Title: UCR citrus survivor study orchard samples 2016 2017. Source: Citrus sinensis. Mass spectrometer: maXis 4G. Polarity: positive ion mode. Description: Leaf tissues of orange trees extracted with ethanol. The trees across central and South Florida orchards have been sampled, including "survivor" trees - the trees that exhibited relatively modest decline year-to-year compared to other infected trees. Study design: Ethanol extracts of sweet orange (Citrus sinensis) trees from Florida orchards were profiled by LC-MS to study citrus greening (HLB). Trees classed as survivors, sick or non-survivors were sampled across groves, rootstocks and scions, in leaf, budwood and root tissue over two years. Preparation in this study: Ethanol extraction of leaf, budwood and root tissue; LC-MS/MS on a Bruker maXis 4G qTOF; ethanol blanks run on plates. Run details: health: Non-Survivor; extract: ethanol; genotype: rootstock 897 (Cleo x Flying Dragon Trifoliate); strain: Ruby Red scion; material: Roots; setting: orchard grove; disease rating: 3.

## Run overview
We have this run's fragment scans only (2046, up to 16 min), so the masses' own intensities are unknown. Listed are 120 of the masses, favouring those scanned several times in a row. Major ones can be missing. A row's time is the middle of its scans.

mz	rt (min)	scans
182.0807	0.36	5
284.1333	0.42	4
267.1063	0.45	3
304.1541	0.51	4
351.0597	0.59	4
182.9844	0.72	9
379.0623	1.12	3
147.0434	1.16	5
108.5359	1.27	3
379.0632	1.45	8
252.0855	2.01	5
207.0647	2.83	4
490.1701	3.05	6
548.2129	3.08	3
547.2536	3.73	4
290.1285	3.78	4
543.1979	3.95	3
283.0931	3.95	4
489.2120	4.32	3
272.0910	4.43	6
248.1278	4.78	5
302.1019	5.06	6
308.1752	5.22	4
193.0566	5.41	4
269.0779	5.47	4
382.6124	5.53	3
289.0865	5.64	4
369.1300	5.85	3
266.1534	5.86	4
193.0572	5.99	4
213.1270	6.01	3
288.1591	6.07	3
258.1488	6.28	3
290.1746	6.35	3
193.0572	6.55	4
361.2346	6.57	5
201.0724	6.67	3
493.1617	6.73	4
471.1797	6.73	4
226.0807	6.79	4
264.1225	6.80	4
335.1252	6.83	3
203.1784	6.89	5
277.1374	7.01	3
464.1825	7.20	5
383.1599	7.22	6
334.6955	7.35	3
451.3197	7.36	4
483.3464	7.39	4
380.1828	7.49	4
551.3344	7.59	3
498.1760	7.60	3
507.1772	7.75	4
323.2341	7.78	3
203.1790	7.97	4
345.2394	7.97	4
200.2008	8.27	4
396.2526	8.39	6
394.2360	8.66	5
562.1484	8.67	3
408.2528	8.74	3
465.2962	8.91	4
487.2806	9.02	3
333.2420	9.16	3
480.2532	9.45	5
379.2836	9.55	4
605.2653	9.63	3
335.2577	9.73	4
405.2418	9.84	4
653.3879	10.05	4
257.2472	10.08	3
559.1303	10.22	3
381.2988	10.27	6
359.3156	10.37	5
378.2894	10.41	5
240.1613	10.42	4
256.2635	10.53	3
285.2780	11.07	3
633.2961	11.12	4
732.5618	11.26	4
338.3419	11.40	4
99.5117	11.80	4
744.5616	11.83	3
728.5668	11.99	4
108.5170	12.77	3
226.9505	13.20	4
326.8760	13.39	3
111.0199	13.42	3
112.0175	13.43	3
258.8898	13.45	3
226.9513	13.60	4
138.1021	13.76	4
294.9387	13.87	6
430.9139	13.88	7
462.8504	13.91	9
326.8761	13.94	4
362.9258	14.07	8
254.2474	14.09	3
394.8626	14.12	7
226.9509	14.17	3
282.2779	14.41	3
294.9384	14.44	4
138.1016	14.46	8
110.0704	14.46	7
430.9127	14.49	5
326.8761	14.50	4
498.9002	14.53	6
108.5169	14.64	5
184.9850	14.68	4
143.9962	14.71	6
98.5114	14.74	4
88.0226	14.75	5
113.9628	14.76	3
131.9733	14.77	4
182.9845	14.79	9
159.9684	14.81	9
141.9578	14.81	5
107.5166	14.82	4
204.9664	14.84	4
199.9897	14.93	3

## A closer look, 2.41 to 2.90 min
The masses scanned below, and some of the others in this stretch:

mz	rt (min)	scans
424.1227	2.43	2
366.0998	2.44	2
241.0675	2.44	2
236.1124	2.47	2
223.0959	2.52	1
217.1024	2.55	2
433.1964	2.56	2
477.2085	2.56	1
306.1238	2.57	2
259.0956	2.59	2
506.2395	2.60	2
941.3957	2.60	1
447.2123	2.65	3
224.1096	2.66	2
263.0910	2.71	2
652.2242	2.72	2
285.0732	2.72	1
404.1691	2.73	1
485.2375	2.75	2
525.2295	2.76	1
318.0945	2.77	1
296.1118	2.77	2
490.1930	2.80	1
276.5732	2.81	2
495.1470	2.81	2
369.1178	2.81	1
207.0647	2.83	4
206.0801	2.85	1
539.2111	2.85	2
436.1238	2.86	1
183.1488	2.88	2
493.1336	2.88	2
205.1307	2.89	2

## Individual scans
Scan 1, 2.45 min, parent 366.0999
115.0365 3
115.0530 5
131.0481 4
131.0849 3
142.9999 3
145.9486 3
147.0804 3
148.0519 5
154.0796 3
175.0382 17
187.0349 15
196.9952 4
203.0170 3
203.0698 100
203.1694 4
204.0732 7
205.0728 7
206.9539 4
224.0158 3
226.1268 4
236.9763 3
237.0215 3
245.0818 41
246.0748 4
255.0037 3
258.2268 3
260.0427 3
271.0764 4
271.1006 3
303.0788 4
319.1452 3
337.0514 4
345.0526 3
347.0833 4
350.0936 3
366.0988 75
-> Ion formula C17H20NO6S+; adduct and structure open. Class: Coumarins and derivatives.
Annotated peaks: 115.0530 C9H7+; 131.0481 C9H7O+; 175.0382 C10H7O3+; 203.0698 C12H11O3+; 246.0748 C13H12NO4+; 271.0764 C16H15O2S+; 366.0988 precursor

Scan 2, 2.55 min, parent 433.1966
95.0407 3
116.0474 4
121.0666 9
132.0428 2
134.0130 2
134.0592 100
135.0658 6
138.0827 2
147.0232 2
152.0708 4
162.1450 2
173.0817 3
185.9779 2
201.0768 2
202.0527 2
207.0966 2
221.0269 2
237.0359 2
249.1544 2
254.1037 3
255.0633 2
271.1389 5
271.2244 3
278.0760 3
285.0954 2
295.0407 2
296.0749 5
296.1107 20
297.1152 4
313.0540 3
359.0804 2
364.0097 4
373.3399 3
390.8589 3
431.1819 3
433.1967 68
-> C22H29N2O7+; most likely C22H28N2O7 as [M+H]+. No structure assigned. Class: Benzene and substituted derivatives.
Structure candidates for C22H28N2O7 [M+H]+, most likely first: CNc1ccccc1C(=O)OCC1OC(Oc2ccc(CCN)cc2)C(O)C(O)C1O (in silico) (0.19); none of these (0.81)
Annotated peaks: 134.0592 C8H8NO+; 135.0658 C5H11O4+; 152.0708 C8H10NO2+; 296.0749 C13H14NO7+; 296.1107 C14H18NO6+; 433.1967 precursor

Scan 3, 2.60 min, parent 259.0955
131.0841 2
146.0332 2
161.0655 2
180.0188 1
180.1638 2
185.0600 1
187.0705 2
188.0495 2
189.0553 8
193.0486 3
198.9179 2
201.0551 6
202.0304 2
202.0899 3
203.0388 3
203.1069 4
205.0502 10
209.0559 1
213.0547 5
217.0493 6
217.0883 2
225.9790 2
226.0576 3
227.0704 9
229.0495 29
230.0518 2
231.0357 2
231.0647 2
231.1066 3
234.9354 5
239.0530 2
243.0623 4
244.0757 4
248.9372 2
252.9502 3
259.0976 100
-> Ion formula C15H15O4+; adduct and structure open.
Annotated peaks: 131.0841 C10H11+; 185.0600 C12H9O2+; 189.0553 C11H9O3+; 193.0486 C10H9O4+; 201.0551 C12H9O3+; 203.1069 C13H15O2+; 205.0502 C11H9O4+; 213.0547 C13H9O3+; 217.0493 C12H9O4+; 227.0704 C14H11O3+; 229.0495 C13H9O4+; 231.0647 C13H11O4+; 243.0623 C14H11O4+; 259.0976 precursor

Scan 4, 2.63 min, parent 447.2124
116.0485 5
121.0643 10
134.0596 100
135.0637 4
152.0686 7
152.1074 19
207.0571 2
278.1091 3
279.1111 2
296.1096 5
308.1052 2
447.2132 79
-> C23H31N2O7+; most likely C23H30N2O7 as [M+H]+. No structure assigned. Class: Benzene and substituted derivatives.
Structure candidates for C23H30N2O7 [M+H]+, most likely first: CNCCc1ccc(OC2OC(COC(=O)c3ccccc3NC)C(O)C(O)C2O)cc1 (in silico) (0.18); none of these (0.82)
Annotated peaks: 116.0485 C8H6N+; 121.0643 C8H9O+; 134.0596 C8H8NO+; 152.0686 C8H10NO2+; 152.1074 C9H14NO+; 296.1096 C14H18NO6+; 447.2132 precursor

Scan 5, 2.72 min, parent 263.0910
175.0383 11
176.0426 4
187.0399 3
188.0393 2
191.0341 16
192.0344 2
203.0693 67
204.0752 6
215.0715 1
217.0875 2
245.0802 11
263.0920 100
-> Ion formula C14H15O5+; adduct and structure open. Class: Coumarins and derivatives.
Annotated peaks: 175.0383 C10H7O3+; 187.0399 C11H7O3+; 191.0341 C10H7O4+; 203.0693 C12H11O3+; 245.0802 C14H13O4+; 263.0920 precursor

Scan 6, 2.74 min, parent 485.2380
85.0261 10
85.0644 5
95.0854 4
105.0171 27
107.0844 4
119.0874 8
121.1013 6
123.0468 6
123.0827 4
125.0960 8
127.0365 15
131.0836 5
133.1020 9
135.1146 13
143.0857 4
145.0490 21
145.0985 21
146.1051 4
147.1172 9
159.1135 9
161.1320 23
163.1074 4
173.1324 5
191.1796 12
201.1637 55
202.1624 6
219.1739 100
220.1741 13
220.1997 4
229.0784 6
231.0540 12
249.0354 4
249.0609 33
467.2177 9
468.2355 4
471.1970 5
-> Ion formula C24H37O10+; adduct and structure open. Class: Prenol lipids.
Annotated peaks: 85.0644 C5H9O+; 95.0854 C7H11+; 105.0171 C3H5O4+; 107.0844 C8H11+; 121.1013 C9H13+; 125.0960 C8H13O+; 131.0836 C10H11+; 133.1020 C10H13+; 143.0857 C11H11+; 145.0490 C6H9O4+; 147.1172 C11H15+; 161.1320 C12H17+; 173.1324 C13H17+; 191.1796 C14H23+; 201.1637 C15H21+; 219.1739 C15H23O+; 249.0609 C9H13O8+

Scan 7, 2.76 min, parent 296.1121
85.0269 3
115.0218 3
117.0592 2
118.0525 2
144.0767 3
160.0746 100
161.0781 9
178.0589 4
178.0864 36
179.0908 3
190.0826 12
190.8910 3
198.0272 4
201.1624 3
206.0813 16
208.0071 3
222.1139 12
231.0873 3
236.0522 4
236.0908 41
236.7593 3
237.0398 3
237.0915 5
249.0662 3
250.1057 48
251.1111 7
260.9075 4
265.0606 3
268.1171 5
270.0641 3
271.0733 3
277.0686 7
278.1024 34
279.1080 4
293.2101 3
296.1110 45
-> C14H18NO6+; most likely C14H17NO6 as [M+H]+. No structure assigned.
Structure candidates for C14H17NO6 [M+H]+, most likely first: Metalaxyl-M-TP CGA108906, COCC(=O)N(c1c(C)cccc1C(=O)O)C(C)C(=O)O (0.24); none of these (0.76)
Annotated peaks: 160.0746 C10H10NO+; 178.0864 C10H12NO2+; 206.0813 C11H12NO3+; 236.0908 C12H14NO4+; 250.1057 C13H16NO4+; 268.1171 C13H18NO5+; 278.1024 C14H16NO5+; 296.1110 precursor

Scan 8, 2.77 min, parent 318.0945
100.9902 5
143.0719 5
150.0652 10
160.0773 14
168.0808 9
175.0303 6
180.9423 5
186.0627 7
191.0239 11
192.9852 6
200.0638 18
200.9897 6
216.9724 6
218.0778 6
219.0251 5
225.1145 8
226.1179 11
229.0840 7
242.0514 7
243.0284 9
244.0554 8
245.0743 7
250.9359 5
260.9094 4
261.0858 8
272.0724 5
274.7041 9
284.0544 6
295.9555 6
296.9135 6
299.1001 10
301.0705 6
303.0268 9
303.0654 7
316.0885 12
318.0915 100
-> Comes out with scan 7, and the two masses fit one molecule, C14H17NO6, as [M+H]+ there and [M+Na]+ here. The ion is then C14H17NNaO6+.

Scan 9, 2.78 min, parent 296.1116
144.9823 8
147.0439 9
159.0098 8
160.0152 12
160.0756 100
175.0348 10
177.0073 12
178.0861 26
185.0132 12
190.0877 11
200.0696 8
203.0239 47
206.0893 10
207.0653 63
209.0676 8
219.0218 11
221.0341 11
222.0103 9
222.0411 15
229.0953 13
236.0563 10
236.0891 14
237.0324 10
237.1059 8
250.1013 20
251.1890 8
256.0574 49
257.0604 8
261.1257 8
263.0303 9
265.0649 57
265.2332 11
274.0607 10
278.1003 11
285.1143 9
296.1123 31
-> [M+H]+ of C14H17NO6, probably Metalaxyl-M-TP CGA108906, COCC(=O)N(c1c(C)cccc1C(=O)O)C(C)C(=O)O.

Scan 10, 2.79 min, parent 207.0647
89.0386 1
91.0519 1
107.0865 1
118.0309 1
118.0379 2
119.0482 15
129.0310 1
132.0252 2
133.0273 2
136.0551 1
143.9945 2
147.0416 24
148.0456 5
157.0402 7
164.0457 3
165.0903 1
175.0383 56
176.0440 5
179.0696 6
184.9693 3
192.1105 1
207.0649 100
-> Tentatively Sinapic acid, COc1cc(C=CC(=O)O)cc(OC)c1O (C11H12O5, [M+H-H2O]+). A better scan would help confirm this.
Structure candidates for C11H12O5 [M+H-H2O]+, most likely first: Sinapic acid, COc1cc(C=CC(=O)O)cc(OC)c1O (0.61); none of these (0.39)
Annotated peaks: 119.0482 C8H7O+; 133.0273 C8H5O2+; 175.0383 C10H7O3+; 179.0696 C10H11O3+; 207.0649 precursor

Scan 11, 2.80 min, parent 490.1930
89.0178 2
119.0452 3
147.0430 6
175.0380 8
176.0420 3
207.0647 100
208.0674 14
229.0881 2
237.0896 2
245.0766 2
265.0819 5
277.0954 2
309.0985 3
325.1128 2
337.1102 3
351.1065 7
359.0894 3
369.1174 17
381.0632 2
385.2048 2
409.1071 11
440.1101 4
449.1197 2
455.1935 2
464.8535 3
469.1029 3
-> Tentatively COc1cc(C=CC(=O)OCC2OC(OC(C)(C)C(=O)O)C(O)C(O)C2O)cc(OC)c1O or a related isomer (C21H28O12, [M+NH4]+). Class: Cinnamic acids and derivatives.
Structure candidates for C21H28O12 [M+NH4]+, most likely first: COc1cc(C=CC(=O)OCC2OC(OC(C)(C)C(=O)O)C(O)C(O)C2O)cc(OC)c1O (0.43); none of these (0.57)
Annotated peaks: 147.0430 C9H7O2+; 175.0380 C10H7O3+; 207.0647 C11H11O4+; 369.1174 C17H21O9+

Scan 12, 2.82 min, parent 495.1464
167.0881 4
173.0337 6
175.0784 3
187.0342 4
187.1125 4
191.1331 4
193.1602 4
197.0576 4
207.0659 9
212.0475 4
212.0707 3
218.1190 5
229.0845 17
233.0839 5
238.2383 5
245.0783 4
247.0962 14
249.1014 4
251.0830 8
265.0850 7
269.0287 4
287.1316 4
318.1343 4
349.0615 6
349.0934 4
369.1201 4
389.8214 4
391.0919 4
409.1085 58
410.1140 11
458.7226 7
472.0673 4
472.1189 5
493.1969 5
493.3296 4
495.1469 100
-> Elutes with scan 11, and the two masses fit one molecule, C21H28O12, as [M+NH4]+ there and [M+Na]+ here. Tentatively COc1cc(C=CC(=O)OCC2OC(OC(C)(C)C(=O)O)C(O)C(O)C2O)cc(OC)c1O or a related isomer (C21H28O12, [M+Na]+). Class: Cinnamic acids and derivatives. A better scan would help confirm this.
Annotated peaks: 187.0342 C9H8NaO3+; 187.1125 C13H15O+; 207.0659 C11H11O4+; 247.0962 C14H15O4+; 265.0850 C17H13O3+; 269.0287 C11H9O8+; 287.1316 C10H23O9+; 349.0934 C17H17O8+; 495.1469 precursor

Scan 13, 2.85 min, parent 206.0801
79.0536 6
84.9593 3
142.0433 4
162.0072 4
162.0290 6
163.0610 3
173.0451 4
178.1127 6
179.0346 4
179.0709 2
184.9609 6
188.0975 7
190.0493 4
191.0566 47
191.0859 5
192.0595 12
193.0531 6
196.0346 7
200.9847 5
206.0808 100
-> Ion formula C11H12NO3+; adduct and structure open. A better scan would help confirm this.

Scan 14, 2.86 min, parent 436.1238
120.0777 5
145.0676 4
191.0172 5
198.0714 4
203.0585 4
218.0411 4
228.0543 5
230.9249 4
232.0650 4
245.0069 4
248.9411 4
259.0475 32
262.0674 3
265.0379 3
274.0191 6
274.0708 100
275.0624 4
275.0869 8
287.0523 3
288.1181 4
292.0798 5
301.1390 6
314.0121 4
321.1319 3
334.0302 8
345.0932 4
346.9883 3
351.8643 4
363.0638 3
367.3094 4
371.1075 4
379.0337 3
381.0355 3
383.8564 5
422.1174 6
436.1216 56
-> C20H22NO10+; most likely C20H21NO10 as [M+H]+. No structure assigned. A better scan would help confirm this.
Annotated peaks: 191.0172 C6H7O7+; 274.0191 C9H8NO9+; 274.0708 C14H12NO5+; 292.0798 C14H14NO6+; 314.0121 C11H8NO10+; 436.1216 precursor

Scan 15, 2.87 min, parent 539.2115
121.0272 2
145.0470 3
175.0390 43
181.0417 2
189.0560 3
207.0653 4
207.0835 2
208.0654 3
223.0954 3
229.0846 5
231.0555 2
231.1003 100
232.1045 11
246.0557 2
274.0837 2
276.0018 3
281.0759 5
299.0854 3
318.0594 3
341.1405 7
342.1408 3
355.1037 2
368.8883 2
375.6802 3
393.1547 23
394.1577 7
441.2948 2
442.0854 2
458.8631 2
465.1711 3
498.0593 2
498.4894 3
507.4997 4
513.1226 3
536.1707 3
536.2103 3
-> C26H35O12+; most likely C26H34O12 as [M+H]+. No structure assigned. Class: Coumarins and derivatives.
Structure candidates for C26H34O12 [M+H]+, most likely first: CC(C)=CCc1c(OC2OC(COC3OC(C)C(O)C(O)C3O)C(O)C(O)C2O)ccc2ccc(=O)oc12 (in silico) (0.18); none of these (0.82)
Annotated peaks: 175.0390 C10H7O3+; 207.0653 C11H11O4+; 229.0846 C14H13O3+; 231.1003 C14H15O3+; 341.1405 C13H25O10+; 393.1547 C20H25O8+

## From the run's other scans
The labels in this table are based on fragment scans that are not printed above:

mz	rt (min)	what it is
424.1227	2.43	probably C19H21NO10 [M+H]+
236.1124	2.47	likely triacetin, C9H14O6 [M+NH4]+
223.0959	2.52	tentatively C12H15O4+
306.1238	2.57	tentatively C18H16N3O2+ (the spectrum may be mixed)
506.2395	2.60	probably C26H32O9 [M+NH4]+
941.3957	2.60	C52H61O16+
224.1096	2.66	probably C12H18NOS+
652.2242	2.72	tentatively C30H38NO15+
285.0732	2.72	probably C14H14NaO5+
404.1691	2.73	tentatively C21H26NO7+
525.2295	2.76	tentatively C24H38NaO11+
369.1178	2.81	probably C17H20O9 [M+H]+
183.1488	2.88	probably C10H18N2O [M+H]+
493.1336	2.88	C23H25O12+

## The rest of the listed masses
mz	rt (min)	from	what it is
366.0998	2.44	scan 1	C17H20NO6S+
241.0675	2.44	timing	probably [M+Na]+ of the molecule that gives 236.1124 (likely triacetin)
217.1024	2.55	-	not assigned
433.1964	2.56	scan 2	probably C22H28N2O7 [M+H]+
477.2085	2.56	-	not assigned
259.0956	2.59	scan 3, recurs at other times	C15H15O4+ (perhaps background, or a peak's tail)
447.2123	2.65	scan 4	probably C23H30N2O7 [M+H]+
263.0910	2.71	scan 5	C14H15O5+
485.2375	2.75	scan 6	C24H37O10+
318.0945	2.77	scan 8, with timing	probably [M+Na]+ of the molecule that gives 296.1118 (likely Metalaxyl-M-TP CGA108906)
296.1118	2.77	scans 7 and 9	likely Metalaxyl-M-TP CGA108906, C14H17NO6 [M+H]+
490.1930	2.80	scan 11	tentatively COc1cc(C=CC(=O)OCC2OC(OC(C)(C)C(=O)O)C(O)C(O)C2O)cc(OC)c1O or an isomer, C21H28O12 [M+NH4]+
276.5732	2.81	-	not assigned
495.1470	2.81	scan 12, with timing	probably [M+Na]+ of the molecule that gives 490.1930 (C21H28O12)
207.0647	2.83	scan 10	tentatively Sinapic acid, C11H12O5 [M+H-H2O]+
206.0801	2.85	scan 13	probably C11H12NO3+
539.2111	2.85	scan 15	probably C26H34O12 [M+H]+
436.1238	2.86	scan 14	probably C20H21NO10 [M+H]+
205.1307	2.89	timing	probably [M+Na]+ of the molecule that gives 183.1488 (C10H18N2O)

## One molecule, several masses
- At 2.47 min, 2 masses probably come from one molecule, likely triacetin (C9H14O6): 236.1124 [M+NH4]+ and 241.0675 [M+Na]+.
- At 2.77 min, 2 masses probably come from one molecule, likely Metalaxyl-M-TP CGA108906 (C14H17NO6): 296.1118 [M+H]+ and 318.0945 [M+Na]+.
- At 2.80 min, 2 masses probably come from one molecule, tentatively COc1cc(C=CC(=O)OCC2OC(OC(C)(C)C(=O)O)C(O)C(O)C2O)cc(OC)c1O or an isomer (C21H28O12): 490.1930 [M+NH4]+ and 495.1470 [M+Na]+.
- At 2.88 min, 2 masses probably come from one molecule, C10H18N2O: 183.1488 [M+H]+ and 205.1307 [M+Na]+.